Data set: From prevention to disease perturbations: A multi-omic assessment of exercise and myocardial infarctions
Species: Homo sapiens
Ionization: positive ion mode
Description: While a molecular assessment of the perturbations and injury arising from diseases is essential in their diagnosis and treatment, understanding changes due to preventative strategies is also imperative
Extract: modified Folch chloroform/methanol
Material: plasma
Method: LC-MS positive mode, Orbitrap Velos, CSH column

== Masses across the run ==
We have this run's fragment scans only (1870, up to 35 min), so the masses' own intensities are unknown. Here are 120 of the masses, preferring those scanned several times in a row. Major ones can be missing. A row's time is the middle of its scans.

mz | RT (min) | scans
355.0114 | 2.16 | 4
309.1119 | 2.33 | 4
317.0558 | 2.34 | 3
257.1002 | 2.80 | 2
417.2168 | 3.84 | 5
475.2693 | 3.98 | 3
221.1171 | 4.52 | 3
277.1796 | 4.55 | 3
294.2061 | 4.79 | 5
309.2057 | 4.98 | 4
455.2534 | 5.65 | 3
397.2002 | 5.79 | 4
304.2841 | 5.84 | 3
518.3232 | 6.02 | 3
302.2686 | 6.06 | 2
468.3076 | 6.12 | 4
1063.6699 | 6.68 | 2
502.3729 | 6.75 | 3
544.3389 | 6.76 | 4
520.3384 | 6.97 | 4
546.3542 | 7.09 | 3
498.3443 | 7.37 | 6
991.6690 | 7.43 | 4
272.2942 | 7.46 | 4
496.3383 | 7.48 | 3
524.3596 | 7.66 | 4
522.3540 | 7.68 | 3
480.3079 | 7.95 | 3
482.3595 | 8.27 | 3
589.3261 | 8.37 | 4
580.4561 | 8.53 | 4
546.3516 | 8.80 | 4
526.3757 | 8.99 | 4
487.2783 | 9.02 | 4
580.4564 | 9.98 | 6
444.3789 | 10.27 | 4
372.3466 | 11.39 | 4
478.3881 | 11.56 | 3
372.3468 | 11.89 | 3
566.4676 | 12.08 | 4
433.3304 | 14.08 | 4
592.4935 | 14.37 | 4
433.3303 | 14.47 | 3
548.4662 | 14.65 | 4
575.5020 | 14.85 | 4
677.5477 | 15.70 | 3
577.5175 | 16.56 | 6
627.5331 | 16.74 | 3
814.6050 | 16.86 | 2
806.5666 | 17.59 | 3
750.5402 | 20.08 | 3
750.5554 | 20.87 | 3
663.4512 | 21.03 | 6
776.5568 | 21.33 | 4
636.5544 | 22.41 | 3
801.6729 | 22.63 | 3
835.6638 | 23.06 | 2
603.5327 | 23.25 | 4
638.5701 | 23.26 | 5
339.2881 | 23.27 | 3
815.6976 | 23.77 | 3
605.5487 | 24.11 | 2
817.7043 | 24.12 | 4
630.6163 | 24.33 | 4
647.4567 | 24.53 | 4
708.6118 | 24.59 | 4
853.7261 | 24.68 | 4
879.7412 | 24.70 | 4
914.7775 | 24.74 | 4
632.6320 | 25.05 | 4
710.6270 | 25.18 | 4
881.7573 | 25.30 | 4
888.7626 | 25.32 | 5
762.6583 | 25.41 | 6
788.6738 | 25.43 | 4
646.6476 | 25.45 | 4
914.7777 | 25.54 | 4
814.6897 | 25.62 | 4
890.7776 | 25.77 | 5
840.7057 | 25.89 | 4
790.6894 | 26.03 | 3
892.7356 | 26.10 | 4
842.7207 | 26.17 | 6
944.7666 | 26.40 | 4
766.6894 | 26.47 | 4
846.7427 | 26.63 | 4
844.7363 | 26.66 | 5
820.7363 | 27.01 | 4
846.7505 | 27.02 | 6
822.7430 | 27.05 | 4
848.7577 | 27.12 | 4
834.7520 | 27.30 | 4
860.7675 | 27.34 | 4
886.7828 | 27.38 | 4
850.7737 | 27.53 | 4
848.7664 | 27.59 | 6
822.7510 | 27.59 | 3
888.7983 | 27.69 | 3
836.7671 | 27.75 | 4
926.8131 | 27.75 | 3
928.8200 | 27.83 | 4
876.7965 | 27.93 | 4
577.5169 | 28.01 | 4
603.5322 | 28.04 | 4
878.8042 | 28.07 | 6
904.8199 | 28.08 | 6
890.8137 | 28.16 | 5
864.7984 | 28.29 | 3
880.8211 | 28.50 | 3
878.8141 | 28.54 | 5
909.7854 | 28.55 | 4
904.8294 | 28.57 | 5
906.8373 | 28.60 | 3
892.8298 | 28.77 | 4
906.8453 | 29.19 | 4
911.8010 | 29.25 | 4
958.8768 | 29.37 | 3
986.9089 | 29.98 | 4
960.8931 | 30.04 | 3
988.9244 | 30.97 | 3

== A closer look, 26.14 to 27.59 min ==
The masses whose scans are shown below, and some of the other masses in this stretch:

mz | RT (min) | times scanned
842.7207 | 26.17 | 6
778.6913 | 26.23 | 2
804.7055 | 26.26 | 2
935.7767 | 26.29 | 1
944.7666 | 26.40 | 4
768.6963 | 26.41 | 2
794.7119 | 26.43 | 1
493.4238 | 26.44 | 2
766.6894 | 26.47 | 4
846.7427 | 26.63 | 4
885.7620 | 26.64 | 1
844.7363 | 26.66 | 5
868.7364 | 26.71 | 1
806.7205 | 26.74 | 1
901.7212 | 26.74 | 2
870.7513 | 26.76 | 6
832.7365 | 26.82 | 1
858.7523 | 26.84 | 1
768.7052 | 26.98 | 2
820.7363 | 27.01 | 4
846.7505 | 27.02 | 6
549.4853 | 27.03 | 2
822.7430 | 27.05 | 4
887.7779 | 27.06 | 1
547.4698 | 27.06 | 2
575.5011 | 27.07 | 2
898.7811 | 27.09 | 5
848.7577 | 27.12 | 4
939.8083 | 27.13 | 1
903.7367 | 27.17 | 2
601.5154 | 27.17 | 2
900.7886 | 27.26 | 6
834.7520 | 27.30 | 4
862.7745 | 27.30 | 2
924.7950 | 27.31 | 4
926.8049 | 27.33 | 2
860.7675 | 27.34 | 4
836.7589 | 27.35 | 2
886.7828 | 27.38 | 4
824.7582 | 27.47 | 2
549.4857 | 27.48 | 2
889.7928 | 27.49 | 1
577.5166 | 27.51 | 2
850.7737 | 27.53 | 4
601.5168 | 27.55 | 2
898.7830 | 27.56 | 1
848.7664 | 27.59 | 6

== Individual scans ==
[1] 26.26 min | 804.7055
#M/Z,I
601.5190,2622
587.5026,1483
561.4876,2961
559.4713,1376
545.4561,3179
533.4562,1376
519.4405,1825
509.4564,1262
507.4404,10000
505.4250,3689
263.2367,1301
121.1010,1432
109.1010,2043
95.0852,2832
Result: triacylglycerol; TG 47:3; C50H90O6; [M+NH4]+.
Fragment ions: 95.0852 C7H11+ | 109.1010 C8H13+ | 121.1010 C9H13+ | 263.2367 C18H31O+ | 505.4250 C32H57O4+ | 507.4404 C32H59O4+ | 509.4564 C32H61O4+ | 519.4405 C33H59O4+ | 533.4562 C34H61O4+ | 545.4561 C35H61O4+ | 559.4713 C36H63O4+ | 561.4876 C36H65O4+ | 587.5026 C38H67O4+ | 601.5190 C39H69O4+

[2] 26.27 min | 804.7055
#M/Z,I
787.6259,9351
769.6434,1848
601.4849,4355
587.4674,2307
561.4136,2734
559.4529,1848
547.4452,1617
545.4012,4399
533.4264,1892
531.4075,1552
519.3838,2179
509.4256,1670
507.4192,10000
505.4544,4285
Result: Best ion formula, uncertain: C50H94NO6+. Much of the strong signal is not assigned to this ion.

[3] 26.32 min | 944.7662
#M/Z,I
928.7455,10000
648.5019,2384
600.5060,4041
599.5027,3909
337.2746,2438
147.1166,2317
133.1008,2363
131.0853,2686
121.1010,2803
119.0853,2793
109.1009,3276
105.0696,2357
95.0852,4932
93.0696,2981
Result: Lipid: TG 58:10 (C61H98O6, [M+NH4]+).
Fragment ions: 93.0696 C7H9+ | 95.0852 C7H11+ | 105.0696 C8H9+ | 109.1009 C8H13+ | 119.0853 C9H11+ | 121.1010 C9H13+ | 131.0853 C10H11+ | 133.1008 C10H13+ | 147.1166 C11H15+ | 337.2746 C21H37O3+ | 599.5027 C39H67O4+

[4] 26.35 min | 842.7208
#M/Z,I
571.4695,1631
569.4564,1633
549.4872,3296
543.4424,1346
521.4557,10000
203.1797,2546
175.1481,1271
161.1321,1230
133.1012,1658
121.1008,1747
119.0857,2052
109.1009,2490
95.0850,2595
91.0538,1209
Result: Level 3: TG 50:5 | C53H92O6 | [M+NH4]+.
Fragment ions: 91.0538 C7H7+ | 95.0850 C7H11+ | 109.1009 C8H13+ | 119.0857 C9H11+ | 121.1008 C9H13+ | 133.1012 C10H13+ | 161.1321 C12H17+ | 175.1481 C13H19+ | 203.1797 C15H23+ | 521.4557 C33H61O4+ | 543.4424 C35H59O4+ | 549.4872 C35H65O4+ | 569.4564 C37H61O4+ | 571.4695 C37H63O4+

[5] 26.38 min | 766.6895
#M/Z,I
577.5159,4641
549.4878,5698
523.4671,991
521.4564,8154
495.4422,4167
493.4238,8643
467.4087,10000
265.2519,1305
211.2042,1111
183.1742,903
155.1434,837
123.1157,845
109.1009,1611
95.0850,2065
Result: Lipid: TG 44:1 (C47H88O6, [M+NH4]+). Sum composition; the individual chains are not resolved.
Fragment ions: 95.0850 C7H11+ | 109.1009 C8H13+ | 155.1434 C10H19O+ | 183.1742 C12H23O+ | 265.2519 C18H33O+ | 467.4087 C29H55O4+ | 493.4238 C31H57O4+ | 495.4422 C31H59O4+ | 521.4564 C33H61O4+ | 549.4878 C35H65O4+

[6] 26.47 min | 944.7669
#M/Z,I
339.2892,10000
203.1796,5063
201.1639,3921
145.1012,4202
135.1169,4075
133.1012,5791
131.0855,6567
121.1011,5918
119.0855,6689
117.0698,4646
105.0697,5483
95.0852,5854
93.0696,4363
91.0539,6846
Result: C61H102NO6+; most likely C61H98O6 as [M+NH4]+. No structure assigned. Likely class: Glycerolipids.
Fragment ions: 91.0539 C7H7+ | 93.0696 C7H9+ | 95.0852 C7H11+ | 105.0697 C8H9+ | 117.0698 C9H9+ | 119.0855 C9H11+ | 121.1011 C9H13+ | 131.0855 C10H11+ | 133.1012 C10H13+ | 135.1169 C10H15+ | 145.1012 C11H13+ | 201.1639 C15H21+ | 203.1796 C15H23+ | 339.2892 C21H39O3+

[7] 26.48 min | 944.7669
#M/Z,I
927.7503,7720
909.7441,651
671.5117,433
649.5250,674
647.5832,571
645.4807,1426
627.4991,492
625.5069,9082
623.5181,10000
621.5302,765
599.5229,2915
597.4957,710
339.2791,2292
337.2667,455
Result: Ion formula C61H102NO6+; adduct and structure open. Likely class: Glycerolipids.
Fragment ions: 599.5229 C36H71O6+ | 623.5181 C45H67O+ | 625.5069 C40H67NO4+• | 627.4991 C40H67O5+

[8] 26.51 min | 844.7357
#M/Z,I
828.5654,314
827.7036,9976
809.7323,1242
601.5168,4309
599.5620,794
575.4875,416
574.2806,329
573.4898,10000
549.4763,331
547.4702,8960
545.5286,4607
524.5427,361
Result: [M+NH4]+ of TG 50:4, C53H94O6 (rule-based lipid annotation).
Fragment ions: 545.5286 C37H69O2+ | 547.4702 C35H63O4+ | 573.4898 C37H65O4+ | 599.5620 C37H75O5+ | 601.5168 C39H69O4+

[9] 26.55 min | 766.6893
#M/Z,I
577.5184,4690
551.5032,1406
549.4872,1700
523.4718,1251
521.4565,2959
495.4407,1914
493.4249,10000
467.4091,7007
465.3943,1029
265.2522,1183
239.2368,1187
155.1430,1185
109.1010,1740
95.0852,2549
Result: triacylglycerol; TG 44:1; C47H88O6; [M+NH4]+.
Fragment ions: 95.0852 C7H11+ | 109.1010 C8H13+ | 155.1430 C10H19O+ | 239.2368 C16H31O+ | 265.2522 C18H33O+ | 465.3943 C29H53O4+ | 467.4091 C29H55O4+ | 493.4249 C31H57O4+ | 495.4407 C31H59O4+ | 521.4565 C33H61O4+ | 523.4718 C33H63O4+ | 549.4872 C35H65O4+ | 551.5032 C35H67O4+ | 577.5184 C37H69O4+ (loss of C10H23NO2)

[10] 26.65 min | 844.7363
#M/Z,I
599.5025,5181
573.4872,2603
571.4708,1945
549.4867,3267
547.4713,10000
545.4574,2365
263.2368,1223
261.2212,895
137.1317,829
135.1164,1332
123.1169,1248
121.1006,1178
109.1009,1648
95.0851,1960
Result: Lipid: TG 50:4 (C53H94O6, [M+NH4]+). Sum composition; the individual chains are not resolved.
Fragment ions: 95.0851 C7H11+ | 109.1009 C8H13+ | 121.1006 C9H13+ | 123.1169 C9H15+ | 135.1164 C10H15+ | 137.1317 C10H17+ | 261.2212 C18H29O+ | 263.2368 C18H31O+ | 545.4574 C35H61O4+ | 547.4713 C35H63O4+ | 549.4867 C35H65O4+ | 571.4708 C37H63O4+ | 573.4872 C37H65O4+ | 599.5025 C39H67O4+

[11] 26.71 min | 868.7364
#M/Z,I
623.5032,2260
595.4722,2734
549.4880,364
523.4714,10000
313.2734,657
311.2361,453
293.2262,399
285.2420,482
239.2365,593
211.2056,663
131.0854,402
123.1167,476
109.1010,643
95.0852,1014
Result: [M+NH4]+ of TG 52:6, C55H94O6 (rule-based lipid annotation).
Fragment ions: 95.0852 C7H11+ | 109.1010 C8H13+ | 123.1167 C9H15+ | 131.0854 C10H11+ | 211.2056 C14H27O+ | 239.2365 C16H31O+ | 285.2420 C17H33O3+ | 311.2361 C22H31O+ | 313.2734 C19H37O3+ | 523.4714 C33H63O4+ | 595.4722 C39H63O4+ | 623.5032 C41H67O4+

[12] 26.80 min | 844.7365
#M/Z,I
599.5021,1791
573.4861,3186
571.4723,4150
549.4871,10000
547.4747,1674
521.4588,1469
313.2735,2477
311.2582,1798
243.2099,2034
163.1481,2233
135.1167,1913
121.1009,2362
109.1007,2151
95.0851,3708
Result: Level 3: TG 50:4 | C53H94O6 | [M+NH4]+.
Fragment ions: 95.0851 C7H11+ | 109.1007 C8H13+ | 121.1009 C9H13+ | 135.1167 C10H15+ | 163.1481 C12H19+ | 243.2099 C18H27+ | 311.2582 C19H35O3+ | 313.2735 C19H37O3+ | 549.4871 C35H65O4+ | 571.4723 C37H63O4+ | 573.4861 C37H65O4+ | 599.5021 C39H67O4+

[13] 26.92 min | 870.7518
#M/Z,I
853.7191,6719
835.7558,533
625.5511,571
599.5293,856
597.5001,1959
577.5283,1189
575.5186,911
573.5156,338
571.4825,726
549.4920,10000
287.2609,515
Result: Ion formula C55H100NO6+; adduct and structure open. Likely class: Glycerolipids.
Fragment ions: 549.4920 C38H63NO+•

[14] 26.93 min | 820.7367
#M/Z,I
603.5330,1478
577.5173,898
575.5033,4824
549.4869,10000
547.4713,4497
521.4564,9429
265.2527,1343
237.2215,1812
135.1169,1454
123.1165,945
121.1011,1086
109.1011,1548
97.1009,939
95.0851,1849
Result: [M+NH4]+ of TG 48:2, C51H94O6 (rule-based lipid annotation).
Fragment ions: 95.0851 C7H11+ | 97.1009 C7H13+ | 109.1011 C8H13+ | 121.1011 C9H13+ | 123.1165 C9H15+ | 135.1169 C10H15+ | 237.2215 C16H29O+ | 265.2527 C18H33O+ | 521.4564 C33H61O4+ | 547.4713 C35H63O4+ | 549.4869 C35H65O4+ | 575.5033 C37H67O4+ | 577.5173 C37H69O4+ | 603.5330 C39H71O4+

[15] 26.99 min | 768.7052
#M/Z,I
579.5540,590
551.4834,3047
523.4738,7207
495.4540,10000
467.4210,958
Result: Best ion formula, uncertain: C47H94NO6+.

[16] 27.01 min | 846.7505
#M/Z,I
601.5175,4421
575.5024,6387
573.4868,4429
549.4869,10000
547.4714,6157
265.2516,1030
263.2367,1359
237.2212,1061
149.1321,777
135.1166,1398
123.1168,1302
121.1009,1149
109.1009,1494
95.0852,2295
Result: [M+NH4]+ of TG 50:3, C53H96O6 (rule-based lipid annotation). Only the total of carbons and double bonds is known.
Fragment ions: 95.0852 C7H11+ | 109.1009 C8H13+ | 121.1009 C9H13+ | 123.1168 C9H15+ | 135.1166 C10H15+ | 149.1321 C11H17+ | 237.2212 C16H29O+ | 263.2367 C18H31O+ | 265.2516 C18H33O+ | 547.4714 C35H63O4+ | 549.4869 C35H65O4+ | 573.4868 C37H65O4+ | 575.5024 C37H67O4+ | 601.5175 C39H69O4+

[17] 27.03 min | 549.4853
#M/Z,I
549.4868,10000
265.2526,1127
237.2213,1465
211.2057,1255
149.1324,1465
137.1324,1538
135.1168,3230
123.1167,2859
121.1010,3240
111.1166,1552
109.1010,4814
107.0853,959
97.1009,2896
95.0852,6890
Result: Ion formula C35H65O4+; adduct and structure open. Likely class: Glycerolipids.
Fragment ions: 95.0852 C7H11+ | 97.1009 C7H13+ | 107.0853 C8H11+ | 109.1010 C8H13+ | 111.1166 C8H15+ | 121.1010 C9H13+ | 123.1167 C9H15+ | 135.1168 C10H15+ | 137.1324 C10H17+ | 149.1324 C11H17+ | 211.2057 C14H27O+ | 237.2213 C16H29O+ | 265.2526 C18H33O+ | 549.4868 precursor

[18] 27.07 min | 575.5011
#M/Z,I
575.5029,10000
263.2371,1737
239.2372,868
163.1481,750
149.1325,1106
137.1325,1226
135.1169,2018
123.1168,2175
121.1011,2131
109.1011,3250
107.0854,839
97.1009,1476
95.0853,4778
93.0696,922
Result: Ion formula C37H67O4+; adduct and structure open. Likely class: Glycerolipids.
Fragment ions: 93.0696 C7H9+ | 95.0853 C7H11+ | 97.1009 C7H13+ | 107.0854 C8H11+ | 109.1011 C8H13+ | 121.1011 C9H13+ | 123.1168 C9H15+ | 135.1169 C10H15+ | 137.1325 C10H17+ | 149.1325 C11H17+ | 163.1481 C12H19+ | 239.2372 C16H31O+ | 263.2371 C18H31O+ | 575.5029 precursor

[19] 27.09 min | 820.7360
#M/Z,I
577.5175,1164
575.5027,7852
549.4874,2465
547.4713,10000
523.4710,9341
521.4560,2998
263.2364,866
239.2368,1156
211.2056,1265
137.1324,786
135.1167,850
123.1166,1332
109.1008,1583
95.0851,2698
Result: triacylglycerol; TG 48:2; C51H94O6; [M+NH4]+.
Fragment ions: 95.0851 C7H11+ | 109.1008 C8H13+ | 123.1166 C9H15+ | 135.1167 C10H15+ | 137.1324 C10H17+ | 211.2056 C14H27O+ | 239.2368 C16H31O+ | 263.2364 C18H31O+ | 521.4560 C33H61O4+ | 523.4710 C33H63O4+ | 547.4713 C35H63O4+ | 549.4874 C35H65O4+ | 575.5027 C37H67O4+ | 577.5175 C37H69O4+

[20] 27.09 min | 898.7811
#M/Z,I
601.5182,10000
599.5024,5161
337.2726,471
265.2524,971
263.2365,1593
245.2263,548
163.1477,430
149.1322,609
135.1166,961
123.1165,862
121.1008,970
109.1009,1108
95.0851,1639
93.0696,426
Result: Lipid: TG 54:5 (C57H100O6, [M+NH4]+).
Fragment ions: 93.0696 C7H9+ | 95.0851 C7H11+ | 109.1009 C8H13+ | 121.1008 C9H13+ | 123.1165 C9H15+ | 135.1166 C10H15+ | 149.1322 C11H17+ | 163.1477 C12H19+ | 245.2263 C18H29+ | 263.2365 C18H31O+ | 265.2524 C18H33O+ | 337.2726 C21H37O3+ | 599.5024 C39H67O4+ | 601.5182 C39H69O4+

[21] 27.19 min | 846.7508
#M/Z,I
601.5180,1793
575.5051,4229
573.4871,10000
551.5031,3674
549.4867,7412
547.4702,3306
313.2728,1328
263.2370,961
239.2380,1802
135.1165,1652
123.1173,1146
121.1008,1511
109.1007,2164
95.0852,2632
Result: Lipid: TG 50:3 (C53H96O6, [M+NH4]+). Only the total of carbons and double bonds is known.
Fragment ions: 95.0852 C7H11+ | 109.1007 C8H13+ | 121.1008 C9H13+ | 123.1173 C9H15+ | 135.1165 C10H15+ | 263.2370 C18H31O+ | 313.2728 C19H37O3+ | 547.4702 C35H63O4+ | 549.4867 C35H65O4+ | 551.5031 C35H67O4+ | 573.4871 C37H65O4+ | 575.5051 C37H67O4+ | 601.5180 C39H69O4+

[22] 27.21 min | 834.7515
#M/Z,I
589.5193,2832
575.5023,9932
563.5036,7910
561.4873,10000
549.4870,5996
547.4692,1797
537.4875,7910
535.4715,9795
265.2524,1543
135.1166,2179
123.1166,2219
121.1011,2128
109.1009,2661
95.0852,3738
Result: Lipid: TG 49:2 (C52H96O6, [M+NH4]+).
Fragment ions: 95.0852 C7H11+ | 109.1009 C8H13+ | 121.1011 C9H13+ | 123.1166 C9H15+ | 135.1166 C10H15+ | 265.2524 C18H33O+ | 535.4715 C34H63O4+ | 537.4875 C34H65O4+ | 547.4692 C35H63O4+ | 549.4870 C35H65O4+ | 561.4873 C36H65O4+ | 563.5036 C36H67O4+ | 575.5023 C37H67O4+ | 589.5193 C38H69O4+

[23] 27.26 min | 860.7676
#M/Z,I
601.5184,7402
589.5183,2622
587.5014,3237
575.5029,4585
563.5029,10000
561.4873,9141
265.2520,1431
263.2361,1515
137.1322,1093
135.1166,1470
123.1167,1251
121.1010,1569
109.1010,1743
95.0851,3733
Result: triacylglycerol; TG 51:3; C54H98O6; [M+NH4]+.
Fragment ions: 95.0851 C7H11+ | 109.1010 C8H13+ | 121.1010 C9H13+ | 123.1167 C9H15+ | 135.1166 C10H15+ | 137.1322 C10H17+ | 263.2361 C18H31O+ | 265.2520 C18H33O+ | 561.4873 C36H65O4+ | 563.5029 C36H67O4+ | 575.5029 C37H67O4+ | 587.5014 C38H67O4+ | 589.5183 C38H69O4+ | 601.5184 C39H69O4+

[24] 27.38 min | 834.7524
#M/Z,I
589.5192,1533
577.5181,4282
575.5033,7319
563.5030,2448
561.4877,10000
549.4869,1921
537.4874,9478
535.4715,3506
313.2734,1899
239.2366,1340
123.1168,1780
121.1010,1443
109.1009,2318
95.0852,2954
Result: triacylglycerol; TG 49:2; C52H96O6; [M+NH4]+.
Fragment ions: 95.0852 C7H11+ | 109.1009 C8H13+ | 121.1010 C9H13+ | 123.1168 C9H15+ | 239.2366 C16H31O+ | 313.2734 C19H37O3+ | 535.4715 C34H63O4+ | 537.4874 C34H65O4+ | 549.4869 C35H65O4+ | 561.4877 C36H65O4+ | 563.5030 C36H67O4+ | 575.5033 C37H67O4+ | 577.5181 C37H69O4+ | 589.5192 C38H69O4+

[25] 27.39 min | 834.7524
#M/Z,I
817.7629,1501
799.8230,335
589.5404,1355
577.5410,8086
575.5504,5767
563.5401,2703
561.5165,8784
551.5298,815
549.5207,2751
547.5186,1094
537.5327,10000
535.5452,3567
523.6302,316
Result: Best ion formula, uncertain: C52H100NO6+.

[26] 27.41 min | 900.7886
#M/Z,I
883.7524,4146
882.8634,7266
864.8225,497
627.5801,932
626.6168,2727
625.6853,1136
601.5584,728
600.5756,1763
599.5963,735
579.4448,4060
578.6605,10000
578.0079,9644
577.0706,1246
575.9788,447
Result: Best ion formula, uncertain: C57H104NO6+. The selected precursor is its M+2 isotope peak.

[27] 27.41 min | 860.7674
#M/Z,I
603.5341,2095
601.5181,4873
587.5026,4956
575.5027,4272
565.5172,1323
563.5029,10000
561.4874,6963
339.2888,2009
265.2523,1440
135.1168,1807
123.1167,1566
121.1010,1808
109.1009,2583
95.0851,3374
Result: Level 3: TG 51:3 | C54H98O6 | [M+NH4]+. Sum composition; the individual chains are not resolved.
Fragment ions: 95.0851 C7H11+ | 109.1009 C8H13+ | 121.1010 C9H13+ | 123.1167 C9H15+ | 135.1168 C10H15+ | 265.2523 C18H33O+ | 339.2888 C21H39O3+ | 561.4874 C36H65O4+ | 563.5029 C36H67O4+ | 565.5172 C36H69O4+ | 575.5027 C37H67O4+ | 587.5026 C38H67O4+ | 601.5181 C39H69O4+ | 603.5341 C39H71O4+

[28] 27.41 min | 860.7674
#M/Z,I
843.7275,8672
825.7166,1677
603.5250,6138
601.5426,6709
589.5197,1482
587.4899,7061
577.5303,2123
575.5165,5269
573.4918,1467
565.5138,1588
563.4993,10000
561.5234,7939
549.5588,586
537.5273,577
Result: Ion formula C54H102NO6+; adduct and structure open.

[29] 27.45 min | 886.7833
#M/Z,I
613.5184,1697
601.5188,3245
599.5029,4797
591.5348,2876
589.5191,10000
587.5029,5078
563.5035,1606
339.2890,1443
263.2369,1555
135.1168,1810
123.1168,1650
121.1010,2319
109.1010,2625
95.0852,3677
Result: Lipid: TG 53:4 (C56H100O6, [M+NH4]+).
Fragment ions: 95.0852 C7H11+ | 109.1010 C8H13+ | 121.1010 C9H13+ | 123.1168 C9H15+ | 135.1168 C10H15+ | 263.2369 C18H31O+ | 339.2890 C21H39O3+ | 563.5035 C36H67O4+ | 587.5029 C38H67O4+ | 589.5191 C38H69O4+ | 591.5348 C38H71O4+ | 599.5029 C39H67O4+ | 601.5188 C39H69O4+ | 613.5184 C40H69O4+

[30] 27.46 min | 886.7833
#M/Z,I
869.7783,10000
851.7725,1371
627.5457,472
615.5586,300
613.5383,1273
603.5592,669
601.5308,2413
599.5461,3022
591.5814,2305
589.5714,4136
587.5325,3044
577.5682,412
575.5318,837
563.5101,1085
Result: Best ion formula, uncertain: C56H104NO6+.

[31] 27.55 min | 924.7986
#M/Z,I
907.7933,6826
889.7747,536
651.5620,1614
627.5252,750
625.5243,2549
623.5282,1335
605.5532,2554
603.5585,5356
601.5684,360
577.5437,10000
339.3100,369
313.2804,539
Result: Best ion formula, uncertain: C59H106NO6+. Likely class: Glycerolipids.
Fragment ions: 603.5585 C39H73NO3+• | 605.5532 C42H71NO+• | 623.5282 C41H69NO3+•

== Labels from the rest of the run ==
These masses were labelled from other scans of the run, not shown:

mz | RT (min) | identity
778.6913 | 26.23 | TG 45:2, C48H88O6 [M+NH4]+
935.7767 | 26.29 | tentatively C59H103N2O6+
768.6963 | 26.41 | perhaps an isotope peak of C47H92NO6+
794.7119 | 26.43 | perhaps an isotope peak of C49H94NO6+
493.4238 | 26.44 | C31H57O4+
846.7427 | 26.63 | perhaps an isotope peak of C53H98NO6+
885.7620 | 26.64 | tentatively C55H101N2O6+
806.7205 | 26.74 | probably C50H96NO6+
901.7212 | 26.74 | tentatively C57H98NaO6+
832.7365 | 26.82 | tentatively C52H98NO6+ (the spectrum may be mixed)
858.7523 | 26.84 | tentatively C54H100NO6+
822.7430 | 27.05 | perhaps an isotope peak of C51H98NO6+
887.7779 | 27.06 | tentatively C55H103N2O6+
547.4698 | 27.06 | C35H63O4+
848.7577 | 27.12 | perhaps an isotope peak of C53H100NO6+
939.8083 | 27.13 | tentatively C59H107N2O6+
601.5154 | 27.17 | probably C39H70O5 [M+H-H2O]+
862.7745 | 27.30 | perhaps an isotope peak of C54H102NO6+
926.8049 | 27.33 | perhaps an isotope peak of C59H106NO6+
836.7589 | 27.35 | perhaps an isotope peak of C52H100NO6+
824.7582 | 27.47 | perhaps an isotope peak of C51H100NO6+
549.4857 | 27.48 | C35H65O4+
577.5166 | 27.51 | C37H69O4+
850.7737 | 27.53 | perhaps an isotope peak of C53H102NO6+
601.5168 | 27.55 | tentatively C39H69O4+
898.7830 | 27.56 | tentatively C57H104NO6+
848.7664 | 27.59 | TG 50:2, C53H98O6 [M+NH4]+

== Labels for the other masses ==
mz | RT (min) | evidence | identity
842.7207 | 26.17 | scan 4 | TG 50:5, C53H92O6 [M+NH4]+
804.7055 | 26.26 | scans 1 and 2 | TG 47:3, C50H90O6 [M+NH4]+
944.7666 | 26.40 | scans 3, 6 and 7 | TG 58:10, C61H98O6 [M+NH4]+
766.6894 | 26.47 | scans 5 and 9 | TG 44:1, C47H88O6 [M+NH4]+
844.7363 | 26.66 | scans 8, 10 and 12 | TG 50:4, C53H94O6 [M+NH4]+
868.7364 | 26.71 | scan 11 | TG 52:6, C55H94O6 [M+NH4]+
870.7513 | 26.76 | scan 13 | C55H100NO6+
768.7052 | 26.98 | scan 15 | tentatively C47H94NO6+
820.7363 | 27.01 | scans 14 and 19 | TG 48:2, C51H94O6 [M+NH4]+
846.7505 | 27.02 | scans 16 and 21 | TG 50:3, C53H96O6 [M+NH4]+
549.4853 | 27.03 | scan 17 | C35H65O4+
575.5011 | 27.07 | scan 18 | C37H67O4+
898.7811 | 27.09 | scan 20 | TG 54:5, C57H100O6 [M+NH4]+
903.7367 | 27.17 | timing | probably [M+Na]+ of the molecule that gives 898.7811 (TG 54:5)
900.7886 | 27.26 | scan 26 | perhaps an isotope peak of C57H104NO6+
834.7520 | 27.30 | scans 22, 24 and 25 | TG 49:2, C52H96O6 [M+NH4]+
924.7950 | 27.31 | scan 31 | tentatively C59H106NO6+
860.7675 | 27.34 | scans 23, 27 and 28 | TG 51:3, C54H98O6 [M+NH4]+
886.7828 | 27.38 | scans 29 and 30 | TG 53:4, C56H100O6 [M+NH4]+
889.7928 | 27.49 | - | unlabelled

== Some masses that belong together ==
- At 27.09 min, 2 masses probably come from one molecule, TG 54:5 (C57H100O6): 898.7811 [M+NH4]+ and 903.7367 [M+Na]+.